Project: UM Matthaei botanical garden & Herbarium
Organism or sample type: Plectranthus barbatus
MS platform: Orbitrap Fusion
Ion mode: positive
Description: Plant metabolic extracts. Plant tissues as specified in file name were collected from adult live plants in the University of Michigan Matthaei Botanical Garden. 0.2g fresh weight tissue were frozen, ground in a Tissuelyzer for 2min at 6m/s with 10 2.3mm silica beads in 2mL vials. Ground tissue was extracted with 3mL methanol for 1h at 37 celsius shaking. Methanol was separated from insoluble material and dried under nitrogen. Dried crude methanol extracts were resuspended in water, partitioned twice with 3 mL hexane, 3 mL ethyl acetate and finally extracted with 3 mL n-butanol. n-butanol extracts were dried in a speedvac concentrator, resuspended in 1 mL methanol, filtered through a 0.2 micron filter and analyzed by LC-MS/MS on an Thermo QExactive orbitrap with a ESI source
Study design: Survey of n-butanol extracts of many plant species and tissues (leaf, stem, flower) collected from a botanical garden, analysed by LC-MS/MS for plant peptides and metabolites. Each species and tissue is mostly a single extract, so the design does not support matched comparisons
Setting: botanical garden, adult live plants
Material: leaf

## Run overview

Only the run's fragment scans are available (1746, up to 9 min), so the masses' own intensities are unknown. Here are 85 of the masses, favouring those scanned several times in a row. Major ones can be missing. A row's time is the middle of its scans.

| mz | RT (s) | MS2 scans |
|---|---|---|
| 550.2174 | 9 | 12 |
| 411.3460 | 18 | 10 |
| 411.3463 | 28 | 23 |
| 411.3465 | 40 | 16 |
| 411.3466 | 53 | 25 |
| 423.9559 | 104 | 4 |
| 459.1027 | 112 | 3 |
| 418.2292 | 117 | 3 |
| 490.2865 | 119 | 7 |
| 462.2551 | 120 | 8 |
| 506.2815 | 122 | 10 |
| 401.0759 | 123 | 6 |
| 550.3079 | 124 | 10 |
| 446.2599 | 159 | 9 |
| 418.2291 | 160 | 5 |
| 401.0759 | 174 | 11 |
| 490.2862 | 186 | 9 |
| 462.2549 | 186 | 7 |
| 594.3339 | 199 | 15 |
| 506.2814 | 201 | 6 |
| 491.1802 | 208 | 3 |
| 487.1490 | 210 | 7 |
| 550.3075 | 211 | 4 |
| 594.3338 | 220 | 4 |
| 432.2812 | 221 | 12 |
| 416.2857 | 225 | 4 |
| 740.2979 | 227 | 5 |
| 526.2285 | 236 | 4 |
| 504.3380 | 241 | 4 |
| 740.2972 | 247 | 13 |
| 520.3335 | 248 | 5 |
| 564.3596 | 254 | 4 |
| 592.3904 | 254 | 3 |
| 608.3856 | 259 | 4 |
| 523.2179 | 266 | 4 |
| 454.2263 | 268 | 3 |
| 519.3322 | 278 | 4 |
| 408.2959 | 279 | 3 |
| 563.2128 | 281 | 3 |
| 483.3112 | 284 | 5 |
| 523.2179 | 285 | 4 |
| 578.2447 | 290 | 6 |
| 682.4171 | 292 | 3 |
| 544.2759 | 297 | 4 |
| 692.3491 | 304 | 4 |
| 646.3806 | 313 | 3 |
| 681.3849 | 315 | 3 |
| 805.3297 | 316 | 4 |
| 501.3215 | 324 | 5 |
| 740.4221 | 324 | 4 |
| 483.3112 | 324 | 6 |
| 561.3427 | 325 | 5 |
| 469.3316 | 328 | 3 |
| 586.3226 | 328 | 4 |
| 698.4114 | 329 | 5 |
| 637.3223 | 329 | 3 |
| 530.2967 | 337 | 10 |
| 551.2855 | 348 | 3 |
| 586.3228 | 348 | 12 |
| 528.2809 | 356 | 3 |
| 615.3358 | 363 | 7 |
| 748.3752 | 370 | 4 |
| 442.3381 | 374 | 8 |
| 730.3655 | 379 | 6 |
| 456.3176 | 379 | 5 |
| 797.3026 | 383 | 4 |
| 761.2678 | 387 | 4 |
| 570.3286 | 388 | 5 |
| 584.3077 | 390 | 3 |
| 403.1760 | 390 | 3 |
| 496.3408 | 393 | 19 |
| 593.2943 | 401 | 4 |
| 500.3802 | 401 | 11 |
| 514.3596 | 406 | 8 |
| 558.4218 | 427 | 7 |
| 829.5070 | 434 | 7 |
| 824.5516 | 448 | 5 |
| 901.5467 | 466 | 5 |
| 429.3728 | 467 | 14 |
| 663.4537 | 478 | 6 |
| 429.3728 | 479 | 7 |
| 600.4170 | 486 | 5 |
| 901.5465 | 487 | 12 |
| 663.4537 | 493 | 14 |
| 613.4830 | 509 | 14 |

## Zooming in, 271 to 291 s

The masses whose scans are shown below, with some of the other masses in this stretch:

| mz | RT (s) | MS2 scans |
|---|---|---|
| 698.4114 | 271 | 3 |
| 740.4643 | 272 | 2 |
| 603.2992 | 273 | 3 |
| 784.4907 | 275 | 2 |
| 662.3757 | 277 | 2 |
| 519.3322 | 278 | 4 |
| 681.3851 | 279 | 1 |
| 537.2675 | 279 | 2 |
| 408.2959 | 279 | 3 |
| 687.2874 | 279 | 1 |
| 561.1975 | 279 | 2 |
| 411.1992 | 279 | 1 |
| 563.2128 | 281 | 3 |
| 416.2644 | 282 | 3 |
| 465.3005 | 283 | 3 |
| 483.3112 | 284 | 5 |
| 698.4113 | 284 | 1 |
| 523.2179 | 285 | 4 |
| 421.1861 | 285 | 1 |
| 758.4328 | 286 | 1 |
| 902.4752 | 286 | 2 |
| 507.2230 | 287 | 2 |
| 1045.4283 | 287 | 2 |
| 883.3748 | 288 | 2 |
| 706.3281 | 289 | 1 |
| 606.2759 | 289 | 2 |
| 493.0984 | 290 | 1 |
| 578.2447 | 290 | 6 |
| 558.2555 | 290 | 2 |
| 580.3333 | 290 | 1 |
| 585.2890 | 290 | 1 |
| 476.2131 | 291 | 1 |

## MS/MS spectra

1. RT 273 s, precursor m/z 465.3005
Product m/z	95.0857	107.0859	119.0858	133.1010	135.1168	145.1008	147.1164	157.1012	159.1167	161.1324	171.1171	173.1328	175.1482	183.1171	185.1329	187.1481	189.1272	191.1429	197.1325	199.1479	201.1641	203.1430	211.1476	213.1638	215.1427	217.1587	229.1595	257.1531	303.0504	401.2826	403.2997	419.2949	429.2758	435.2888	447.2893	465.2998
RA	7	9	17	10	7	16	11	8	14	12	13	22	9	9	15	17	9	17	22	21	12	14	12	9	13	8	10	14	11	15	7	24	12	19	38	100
Ion formula C30H41O4+; adduct and structure open.
Assigned peaks: 465.2998: C30H41O4+ precursor; 447.2893: C30H39O3+ loss of H2O; 435.2888: C29H39O3+ loss of CH2O; 419.2949: C29H39O2+ loss of CH2O2; 403.2997: C29H39O+ loss of CH2O3; 257.1531: C17H21O2+; 229.1595: C16H21O+; 217.1587: C15H21O+; 215.1427: C15H19O+; 213.1638: C16H21+; 211.1476: C16H19+; 203.1430: C14H19O+; 201.1641: C15H21+; 199.1479: C15H19+; 197.1325: C15H17+; 191.1429: C13H19O+; 189.1272: C13H17O+; 187.1481: C14H19+; 185.1329: C14H17+; 183.1171: C14H15+; 175.1482: C13H19+; 173.1328: C13H17+; 171.1171: C13H15+; 161.1324: C12H17+; 159.1167: C12H15+; 157.1012: C12H13+; 147.1164: C11H15+; 145.1008: C11H13+; 135.1168: C10H15+; 133.1010: C10H13+; 119.0858: C9H11+; 107.0859: C8H11+; 95.0857: C7H11+

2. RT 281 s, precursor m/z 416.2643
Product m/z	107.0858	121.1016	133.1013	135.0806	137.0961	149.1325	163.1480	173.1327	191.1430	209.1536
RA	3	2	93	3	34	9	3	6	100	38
Tentative composition C21H38NO7+.
Assigned peaks: 209.1536: C13H21O2+; 191.1430: C13H19O+; 173.1327: C13H17+; 149.1325: C11H17+; 137.0961: C9H13O+; 133.1013: C10H13+

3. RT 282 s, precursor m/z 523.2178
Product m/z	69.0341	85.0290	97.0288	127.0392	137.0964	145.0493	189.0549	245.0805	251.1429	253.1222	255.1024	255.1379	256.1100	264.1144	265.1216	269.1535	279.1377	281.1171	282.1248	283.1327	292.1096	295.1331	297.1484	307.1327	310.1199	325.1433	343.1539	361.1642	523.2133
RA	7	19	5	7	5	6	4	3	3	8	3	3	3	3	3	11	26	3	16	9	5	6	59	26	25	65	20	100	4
C26H35O11+; most likely C26H34O11 as [M+H]+. No structure assigned.
Assigned peaks: 523.2133: C26H35O11+ precursor; 361.1642: C20H25O6+; 343.1539: C20H23O5+; 325.1433: C20H21O4+; 310.1199: C19H18O4+•; 297.1484: C19H21O3+; 295.1331: C19H19O3+; 283.1327: C18H19O3+; 282.1248: C18H18O3+•; 279.1377: C19H19O2+; 269.1535: C18H21O2+; 253.1222: C17H17O2+; 189.0549: C11H9O3+; 145.0493: C6H9O4+; 137.0964: C9H13O+; 127.0392: C6H7O3+; 97.0288: C5H5O2+; 85.0290: C4H5O2+; 69.0341: C4H5O+

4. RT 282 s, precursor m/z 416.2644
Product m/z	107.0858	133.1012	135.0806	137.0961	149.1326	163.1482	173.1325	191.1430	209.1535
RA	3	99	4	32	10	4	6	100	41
Tentative composition C21H38NO7+.
Assigned peaks: 209.1535: C13H21O2+; 191.1430: C13H19O+; 173.1325: C13H17+; 163.1482: C12H19+; 149.1326: C11H17+; 137.0961: C9H13O+; 135.0806: C9H11O+; 133.1012: C10H13+

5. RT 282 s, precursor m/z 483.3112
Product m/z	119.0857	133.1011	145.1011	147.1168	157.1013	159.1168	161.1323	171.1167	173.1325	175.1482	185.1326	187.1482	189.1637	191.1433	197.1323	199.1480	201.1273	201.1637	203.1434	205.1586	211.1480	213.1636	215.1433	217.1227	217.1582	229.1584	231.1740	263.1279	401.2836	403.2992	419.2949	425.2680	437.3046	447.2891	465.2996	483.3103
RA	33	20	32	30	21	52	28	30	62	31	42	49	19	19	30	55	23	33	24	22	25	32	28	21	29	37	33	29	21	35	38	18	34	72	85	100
Tentative composition C30H43O5+. This ion alone may not settle the call.
Assigned peaks: 483.3103: C30H43O5+ precursor; 465.2996: C30H41O4+ loss of H2O; 447.2891: C30H39O3+ loss of 2 H2O; 437.3046: C29H41O3+ loss of CH2O2; 425.2680: C27H37O4+ loss of C3H6O; 419.2949: C29H39O2+ loss of CH2O2 + H2O; 403.2992: C29H39O+ loss of CH4O4; 401.2836: C29H37O+; 263.1279: C15H19O4+; 231.1740: C16H23O+; 229.1584: C16H21O+; 217.1582: C15H21O+; 217.1227: C14H17O2+; 215.1433: C15H19O+; 213.1636: C16H21+; 211.1480: C16H19+; 205.1586: C14H21O+; 203.1434: C14H19O+; 201.1637: C15H21+; 201.1273: C14H17O+; 199.1480: C15H19+; 197.1323: C15H17+; 191.1433: C13H19O+; 189.1637: C14H21+; 187.1482: C14H19+; 185.1326: C14H17+; 175.1482: C13H19+; 173.1325: C13H17+; 171.1167: C13H15+; 161.1323: C12H17+; 159.1168: C12H15+; 157.1013: C12H13+; 147.1168: C11H15+; 145.1011: C11H13+; 133.1011: C10H13+; 119.0857: C9H11+

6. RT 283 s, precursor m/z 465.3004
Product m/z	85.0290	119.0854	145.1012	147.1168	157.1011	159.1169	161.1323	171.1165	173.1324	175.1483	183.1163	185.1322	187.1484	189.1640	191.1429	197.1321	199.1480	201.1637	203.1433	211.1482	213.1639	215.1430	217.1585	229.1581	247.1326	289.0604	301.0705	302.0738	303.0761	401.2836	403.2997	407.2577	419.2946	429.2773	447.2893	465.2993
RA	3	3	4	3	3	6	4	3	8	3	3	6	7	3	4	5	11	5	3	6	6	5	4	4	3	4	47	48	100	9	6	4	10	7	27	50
Tentative composition C30H41O4+. Much of the strong signal is not assigned to this ion.

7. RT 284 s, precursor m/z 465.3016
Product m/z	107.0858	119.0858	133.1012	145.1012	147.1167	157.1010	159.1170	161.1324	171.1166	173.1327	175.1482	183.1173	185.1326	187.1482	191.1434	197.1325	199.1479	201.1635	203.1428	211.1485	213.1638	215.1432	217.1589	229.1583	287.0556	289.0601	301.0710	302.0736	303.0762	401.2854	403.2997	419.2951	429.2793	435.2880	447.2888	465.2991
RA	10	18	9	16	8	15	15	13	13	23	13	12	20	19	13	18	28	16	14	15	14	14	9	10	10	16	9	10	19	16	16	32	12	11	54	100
Ion formula C30H41O4+; adduct and structure open.
Assigned peaks: 465.2991: C30H41O4+ precursor; 447.2888: C30H39O3+ loss of H2O; 429.2793: C30H37O2+ loss of 2 H2O; 419.2951: C29H39O2+ loss of CH2O2; 403.2997: C29H39O+ loss of CH2O3; 401.2854: C29H37O+ loss of CH2O2 + H2O; 229.1583: C16H21O+; 217.1589: C15H21O+; 215.1432: C15H19O+; 213.1638: C16H21+; 211.1485: C16H19+; 203.1428: C14H19O+; 201.1635: C15H21+; 199.1479: C15H19+; 197.1325: C15H17+; 191.1434: C13H19O+; 187.1482: C14H19+; 185.1326: C14H17+; 183.1173: C14H15+; 175.1482: C13H19+; 173.1327: C13H17+; 171.1166: C13H15+; 161.1324: C12H17+; 159.1170: C12H15+; 157.1010: C12H13+; 147.1167: C11H15+; 145.1012: C11H13+; 133.1012: C10H13+; 119.0858: C9H11+; 107.0858: C8H11+

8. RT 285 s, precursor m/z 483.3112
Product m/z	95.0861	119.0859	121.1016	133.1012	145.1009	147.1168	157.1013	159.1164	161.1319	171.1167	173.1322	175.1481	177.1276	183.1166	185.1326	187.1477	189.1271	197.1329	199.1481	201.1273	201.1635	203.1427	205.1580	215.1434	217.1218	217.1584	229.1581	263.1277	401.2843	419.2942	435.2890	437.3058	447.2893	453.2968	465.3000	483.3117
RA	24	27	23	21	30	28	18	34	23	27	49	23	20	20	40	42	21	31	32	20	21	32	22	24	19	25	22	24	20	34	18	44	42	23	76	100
Ion formula C30H43O5+; adduct and structure open.
Assigned peaks: 483.3117: C30H43O5+ precursor; 465.3000: C30H41O4+ loss of H2O; 447.2893: C30H39O3+ loss of 2 H2O; 437.3058: C29H41O3+ loss of CH2O2; 435.2890: C29H39O3+ loss of CH4O2; 419.2942: C29H39O2+ loss of CH2O2 + H2O; 401.2843: C29H37O+; 263.1277: C15H19O4+; 229.1581: C16H21O+; 217.1584: C15H21O+; 217.1218: C14H17O2+; 215.1434: C15H19O+; 205.1580: C14H21O+; 203.1427: C14H19O+; 201.1635: C15H21+; 201.1273: C14H17O+; 199.1481: C15H19+; 197.1329: C15H17+; 189.1271: C13H17O+; 187.1477: C14H19+; 185.1326: C14H17+; 183.1166: C14H15+; 177.1276: C12H17O+; 175.1481: C13H19+; 173.1322: C13H17+; 171.1167: C13H15+; 161.1319: C12H17+; 159.1164: C12H15+; 157.1013: C12H13+; 147.1168: C11H15+; 145.1009: C11H13+; 133.1012: C10H13+; 121.1016: C9H13+; 119.0859: C9H11+; 95.0861: C7H11+

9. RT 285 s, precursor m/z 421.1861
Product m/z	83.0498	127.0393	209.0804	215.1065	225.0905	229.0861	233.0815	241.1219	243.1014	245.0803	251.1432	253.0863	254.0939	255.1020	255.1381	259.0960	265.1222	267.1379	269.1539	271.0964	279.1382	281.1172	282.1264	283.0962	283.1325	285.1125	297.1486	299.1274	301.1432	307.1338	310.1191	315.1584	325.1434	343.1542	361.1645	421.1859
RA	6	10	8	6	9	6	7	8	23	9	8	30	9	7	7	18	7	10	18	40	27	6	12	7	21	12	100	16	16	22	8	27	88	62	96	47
C22H29O8+; most likely C22H28O8 as [M+H]+. No structure assigned. Class: Prenol lipids.
Assigned peaks: 421.1859: C22H29O8+ precursor; 361.1645: C20H25O6+ loss of C2H4O2; 343.1542: C20H23O5+ loss of C2H6O3; 325.1434: C20H21O4+; 315.1584: C19H23O4+; 307.1338: C20H19O3+; 301.1432: C18H21O4+; 299.1274: C18H19O4+; 297.1486: C19H21O3+; 285.1125: C17H17O4+; 283.1325: C18H19O3+; 282.1264: C18H18O3+•; 279.1382: C19H19O2+; 271.0964: C16H15O4+; 269.1539: C18H21O2+; 267.1379: C18H19O2+; 259.0960: C15H15O4+; 255.1381: C17H19O2+; 255.1020: C16H15O3+; 251.1432: C18H19O+; 245.0803: C14H13O4+; 243.1014: C15H15O3+; 241.1219: C16H17O2+; 233.0815: C13H13O4+; 229.0861: C14H13O3+; 225.0905: C15H13O2+; 215.1065: C14H15O2+; 209.0804: C11H13O4+; 127.0393: C6H7O3+; 83.0498: C5H7O+

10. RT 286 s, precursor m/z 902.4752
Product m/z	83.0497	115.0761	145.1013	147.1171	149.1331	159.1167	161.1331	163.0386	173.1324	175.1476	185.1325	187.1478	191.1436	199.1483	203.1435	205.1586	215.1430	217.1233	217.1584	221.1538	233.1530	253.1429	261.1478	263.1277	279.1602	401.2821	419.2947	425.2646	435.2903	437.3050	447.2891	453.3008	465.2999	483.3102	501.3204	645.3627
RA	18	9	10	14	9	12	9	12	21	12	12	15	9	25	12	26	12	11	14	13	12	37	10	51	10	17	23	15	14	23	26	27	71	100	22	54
C44H72NO18+; most likely C44H68O18 as [M+NH4]+. No structure assigned.
Assigned peaks: 645.3627: C36H53O10+; 501.3204: C30H45O6+; 483.3102: C30H43O5+; 465.2999: C30H41O4+; 453.3008: C29H41O4+; 447.2891: C30H39O3+; 437.3050: C29H41O3+; 435.2903: C29H39O3+; 419.2947: C29H39O2+; 279.1602: C16H23O4+; 263.1277: C15H19O4+; 253.1429: C14H21O4+; 233.1530: C15H21O2+; 221.1538: C14H21O2+; 217.1584: C15H21O+; 217.1233: C14H17O2+; 215.1430: C15H19O+; 205.1586: C14H21O+; 203.1435: C14H19O+; 199.1483: C15H19+; 191.1436: C13H19O+; 187.1478: C14H19+; 185.1325: C14H17+; 175.1476: C13H19+; 173.1324: C13H17+; 163.0386: C9H7O3+; 161.1331: C12H17+; 159.1167: C12H15+; 149.1331: C11H17+; 147.1171: C11H15+; 145.1013: C11H13+; 115.0761: C6H11O2+; 83.0497: C5H7O+

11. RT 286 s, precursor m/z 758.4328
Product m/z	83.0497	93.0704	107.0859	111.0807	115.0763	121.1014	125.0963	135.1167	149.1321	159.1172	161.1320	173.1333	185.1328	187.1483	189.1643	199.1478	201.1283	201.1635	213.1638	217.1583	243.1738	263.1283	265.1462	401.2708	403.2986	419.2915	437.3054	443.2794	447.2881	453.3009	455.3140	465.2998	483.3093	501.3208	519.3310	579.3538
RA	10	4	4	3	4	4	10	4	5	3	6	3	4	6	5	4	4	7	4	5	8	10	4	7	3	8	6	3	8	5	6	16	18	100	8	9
C38H64NO14+; most likely C38H60O14 as [M+NH4]+. No structure assigned.
Assigned peaks: 579.3538: C32H51O9+; 519.3310: C30H47O7+; 501.3208: C30H45O6+; 263.1283: C15H19O4+; 243.1738: C17H23O+; 217.1583: C15H21O+; 201.1635: C15H21+; 189.1643: C14H21+; 187.1483: C14H19+; 161.1320: C12H17+; 149.1321: C11H17+; 125.0963: C8H13O+; 115.0763: C6H11O2+; 83.0497: C5H7O+

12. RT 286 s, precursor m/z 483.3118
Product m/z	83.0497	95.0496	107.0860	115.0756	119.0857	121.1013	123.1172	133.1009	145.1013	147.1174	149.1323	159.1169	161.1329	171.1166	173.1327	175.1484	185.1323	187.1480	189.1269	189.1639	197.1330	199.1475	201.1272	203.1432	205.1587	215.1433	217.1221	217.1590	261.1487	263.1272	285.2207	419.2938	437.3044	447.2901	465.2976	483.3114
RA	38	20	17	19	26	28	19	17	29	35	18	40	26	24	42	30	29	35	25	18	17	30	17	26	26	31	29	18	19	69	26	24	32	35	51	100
Ion formula C30H43O5+; adduct and structure open.
Assigned peaks: 483.3114: C30H43O5+ precursor; 447.2901: C30H39O3+ loss of 2 H2O; 437.3044: C29H41O3+ loss of CH2O2; 419.2938: C29H39O2+ loss of CH2O2 + H2O; 285.2207: C20H29O+; 263.1272: C15H19O4+; 261.1487: C16H21O3+; 217.1590: C15H21O+; 217.1221: C14H17O2+; 215.1433: C15H19O+; 205.1587: C14H21O+; 203.1432: C14H19O+; 201.1272: C14H17O+; 199.1475: C15H19+; 197.1330: C15H17+; 189.1639: C14H21+; 189.1269: C13H17O+; 187.1480: C14H19+; 185.1323: C14H17+; 175.1484: C13H19+; 173.1327: C13H17+; 171.1166: C13H15+; 161.1329: C12H17+; 159.1169: C12H15+; 149.1323: C11H17+; 147.1174: C11H15+; 145.1013: C11H13+; 133.1009: C10H13+; 123.1172: C9H15+; 121.1013: C9H13+; 119.0857: C9H11+; 115.0756: C6H11O2+; 107.0860: C8H11+; 95.0496: C6H7O+; 83.0497: C5H7O+

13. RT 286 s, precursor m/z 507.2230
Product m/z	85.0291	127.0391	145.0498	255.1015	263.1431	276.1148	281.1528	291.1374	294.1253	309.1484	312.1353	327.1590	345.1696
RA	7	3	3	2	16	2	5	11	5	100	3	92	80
Ion formula C26H35O10+; adduct and structure open.
Assigned peaks: 345.1696: C20H25O5+; 327.1590: C20H23O4+; 309.1484: C20H21O3+; 281.1528: C19H21O2+; 263.1431: C19H19O+; 85.0291: C4H5O2+

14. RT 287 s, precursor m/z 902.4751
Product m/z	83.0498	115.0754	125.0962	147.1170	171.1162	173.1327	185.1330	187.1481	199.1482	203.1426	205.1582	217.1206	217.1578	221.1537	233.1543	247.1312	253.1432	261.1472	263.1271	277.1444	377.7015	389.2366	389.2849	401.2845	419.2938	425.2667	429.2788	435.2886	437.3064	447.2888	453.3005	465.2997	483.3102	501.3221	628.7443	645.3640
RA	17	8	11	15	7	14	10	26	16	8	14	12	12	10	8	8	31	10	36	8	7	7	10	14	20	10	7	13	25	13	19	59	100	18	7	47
C44H72NO18+; most likely C44H68O18 as [M+NH4]+. No structure assigned.
Assigned peaks: 645.3640: C36H53O10+; 501.3221: C30H45O6+; 483.3102: C30H43O5+; 465.2997: C30H41O4+; 453.3005: C29H41O4+; 447.2888: C30H39O3+; 437.3064: C29H41O3+; 435.2886: C29H39O3+; 429.2788: C30H37O2+; 419.2938: C29H39O2+; 401.2845: C29H37O+; 389.2849: C28H37O+; 277.1444: C16H21O4+; 263.1271: C15H19O4+; 253.1432: C14H21O4+; 233.1543: C15H21O2+; 221.1537: C14H21O2+; 205.1582: C14H21O+; 203.1426: C14H19O+; 199.1482: C15H19+; 187.1481: C14H19+; 185.1330: C14H17+; 173.1327: C13H17+; 171.1162: C13H15+; 147.1170: C11H15+; 125.0962: C8H13O+; 115.0754: C6H11O2+; 83.0498: C5H7O+

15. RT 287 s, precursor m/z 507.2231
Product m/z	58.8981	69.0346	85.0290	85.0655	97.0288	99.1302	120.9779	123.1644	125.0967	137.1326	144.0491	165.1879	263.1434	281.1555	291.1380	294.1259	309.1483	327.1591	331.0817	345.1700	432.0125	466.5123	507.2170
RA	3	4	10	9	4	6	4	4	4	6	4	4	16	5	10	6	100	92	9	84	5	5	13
Ion formula C26H35O10+; adduct and structure open.
Assigned peaks: 507.2170: C26H35O10+ precursor; 345.1700: C20H25O5+; 331.0817: C17H15O7+; 327.1591: C20H23O4+; 309.1483: C20H21O3+; 263.1434: C19H19O+; 137.1326: C10H17+; 125.0967: C8H13O+; 97.0288: C5H5O2+; 85.0655: C5H9O+; 85.0290: C4H5O2+

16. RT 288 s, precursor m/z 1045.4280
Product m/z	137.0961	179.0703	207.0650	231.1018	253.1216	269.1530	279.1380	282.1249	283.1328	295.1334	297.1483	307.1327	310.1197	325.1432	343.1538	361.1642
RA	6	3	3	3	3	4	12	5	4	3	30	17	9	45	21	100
Elutes with scan 3, and together they fit one molecule, C26H34O11, as [M+H]+ there and [2M+H]+ here. The ion is then C52H69O22+.
Assigned peaks: 361.1642: C20H25O6+; 343.1538: C20H23O5+; 325.1432: C20H21O4+; 307.1327: C20H19O3+; 297.1483: C19H21O3+; 283.1328: C18H19O3+; 279.1380: C19H19O2+; 269.1530: C18H21O2+; 137.0961: C9H13O+

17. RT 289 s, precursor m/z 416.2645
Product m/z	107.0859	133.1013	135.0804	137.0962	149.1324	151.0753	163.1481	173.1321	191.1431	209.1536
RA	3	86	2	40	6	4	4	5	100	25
Tentative composition C21H38NO7+.
Assigned peaks: 209.1536: C13H21O2+; 191.1431: C13H19O+; 173.1321: C13H17+; 163.1481: C12H19+; 149.1324: C11H17+; 137.0962: C9H13O+; 133.1013: C10H13+

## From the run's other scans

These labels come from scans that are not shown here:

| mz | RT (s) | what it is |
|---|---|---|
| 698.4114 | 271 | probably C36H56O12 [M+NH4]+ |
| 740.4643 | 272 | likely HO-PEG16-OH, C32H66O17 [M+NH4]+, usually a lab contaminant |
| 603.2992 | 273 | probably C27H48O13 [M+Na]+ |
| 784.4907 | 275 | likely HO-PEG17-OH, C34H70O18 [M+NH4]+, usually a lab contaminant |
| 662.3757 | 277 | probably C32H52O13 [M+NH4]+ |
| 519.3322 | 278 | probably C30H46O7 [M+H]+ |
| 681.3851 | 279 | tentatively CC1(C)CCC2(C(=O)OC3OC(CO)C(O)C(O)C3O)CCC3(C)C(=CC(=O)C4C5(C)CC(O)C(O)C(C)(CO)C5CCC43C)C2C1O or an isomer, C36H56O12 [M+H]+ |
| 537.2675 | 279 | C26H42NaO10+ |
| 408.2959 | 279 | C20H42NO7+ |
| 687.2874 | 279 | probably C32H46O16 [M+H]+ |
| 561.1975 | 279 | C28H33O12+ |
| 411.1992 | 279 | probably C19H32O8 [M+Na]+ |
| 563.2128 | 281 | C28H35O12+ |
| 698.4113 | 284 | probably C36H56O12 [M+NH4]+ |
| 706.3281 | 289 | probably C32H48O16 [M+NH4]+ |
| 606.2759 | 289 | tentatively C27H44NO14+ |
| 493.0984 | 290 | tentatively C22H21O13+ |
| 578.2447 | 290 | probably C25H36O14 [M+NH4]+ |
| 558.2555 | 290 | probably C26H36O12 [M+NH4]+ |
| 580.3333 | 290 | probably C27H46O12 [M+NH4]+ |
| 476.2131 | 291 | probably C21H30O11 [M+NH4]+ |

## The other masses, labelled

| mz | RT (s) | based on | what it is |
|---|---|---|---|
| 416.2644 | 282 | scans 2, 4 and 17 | tentatively C21H38NO7+ |
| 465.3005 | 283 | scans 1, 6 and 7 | C30H41O4+ |
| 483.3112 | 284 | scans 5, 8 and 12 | tentatively C30H43O5+ |
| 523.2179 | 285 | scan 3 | probably C26H34O11 [M+H]+ |
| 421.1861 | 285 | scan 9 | probably C22H28O8 [M+H]+ |
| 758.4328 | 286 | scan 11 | probably C38H60O14 [M+NH4]+ |
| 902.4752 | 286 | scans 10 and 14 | probably C44H68O18 [M+NH4]+ |
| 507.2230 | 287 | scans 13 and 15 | C26H35O10+ |
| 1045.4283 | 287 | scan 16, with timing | probably [2M+H]+ of the molecule that gives 523.2179 (C26H34O11) |
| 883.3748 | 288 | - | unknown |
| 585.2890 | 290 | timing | probably [M+Na]+ of the molecule that gives 580.3333 (C27H46O12) |

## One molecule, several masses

- At 285 s, 2 masses probably come from one molecule, C26H34O11: 523.2179 [M+H]+ and 1045.4283 [2M+H]+.
- At 290 s, 2 masses probably come from one molecule, C27H46O12: 580.3333 [M+NH4]+ and 585.2890 [M+Na]+.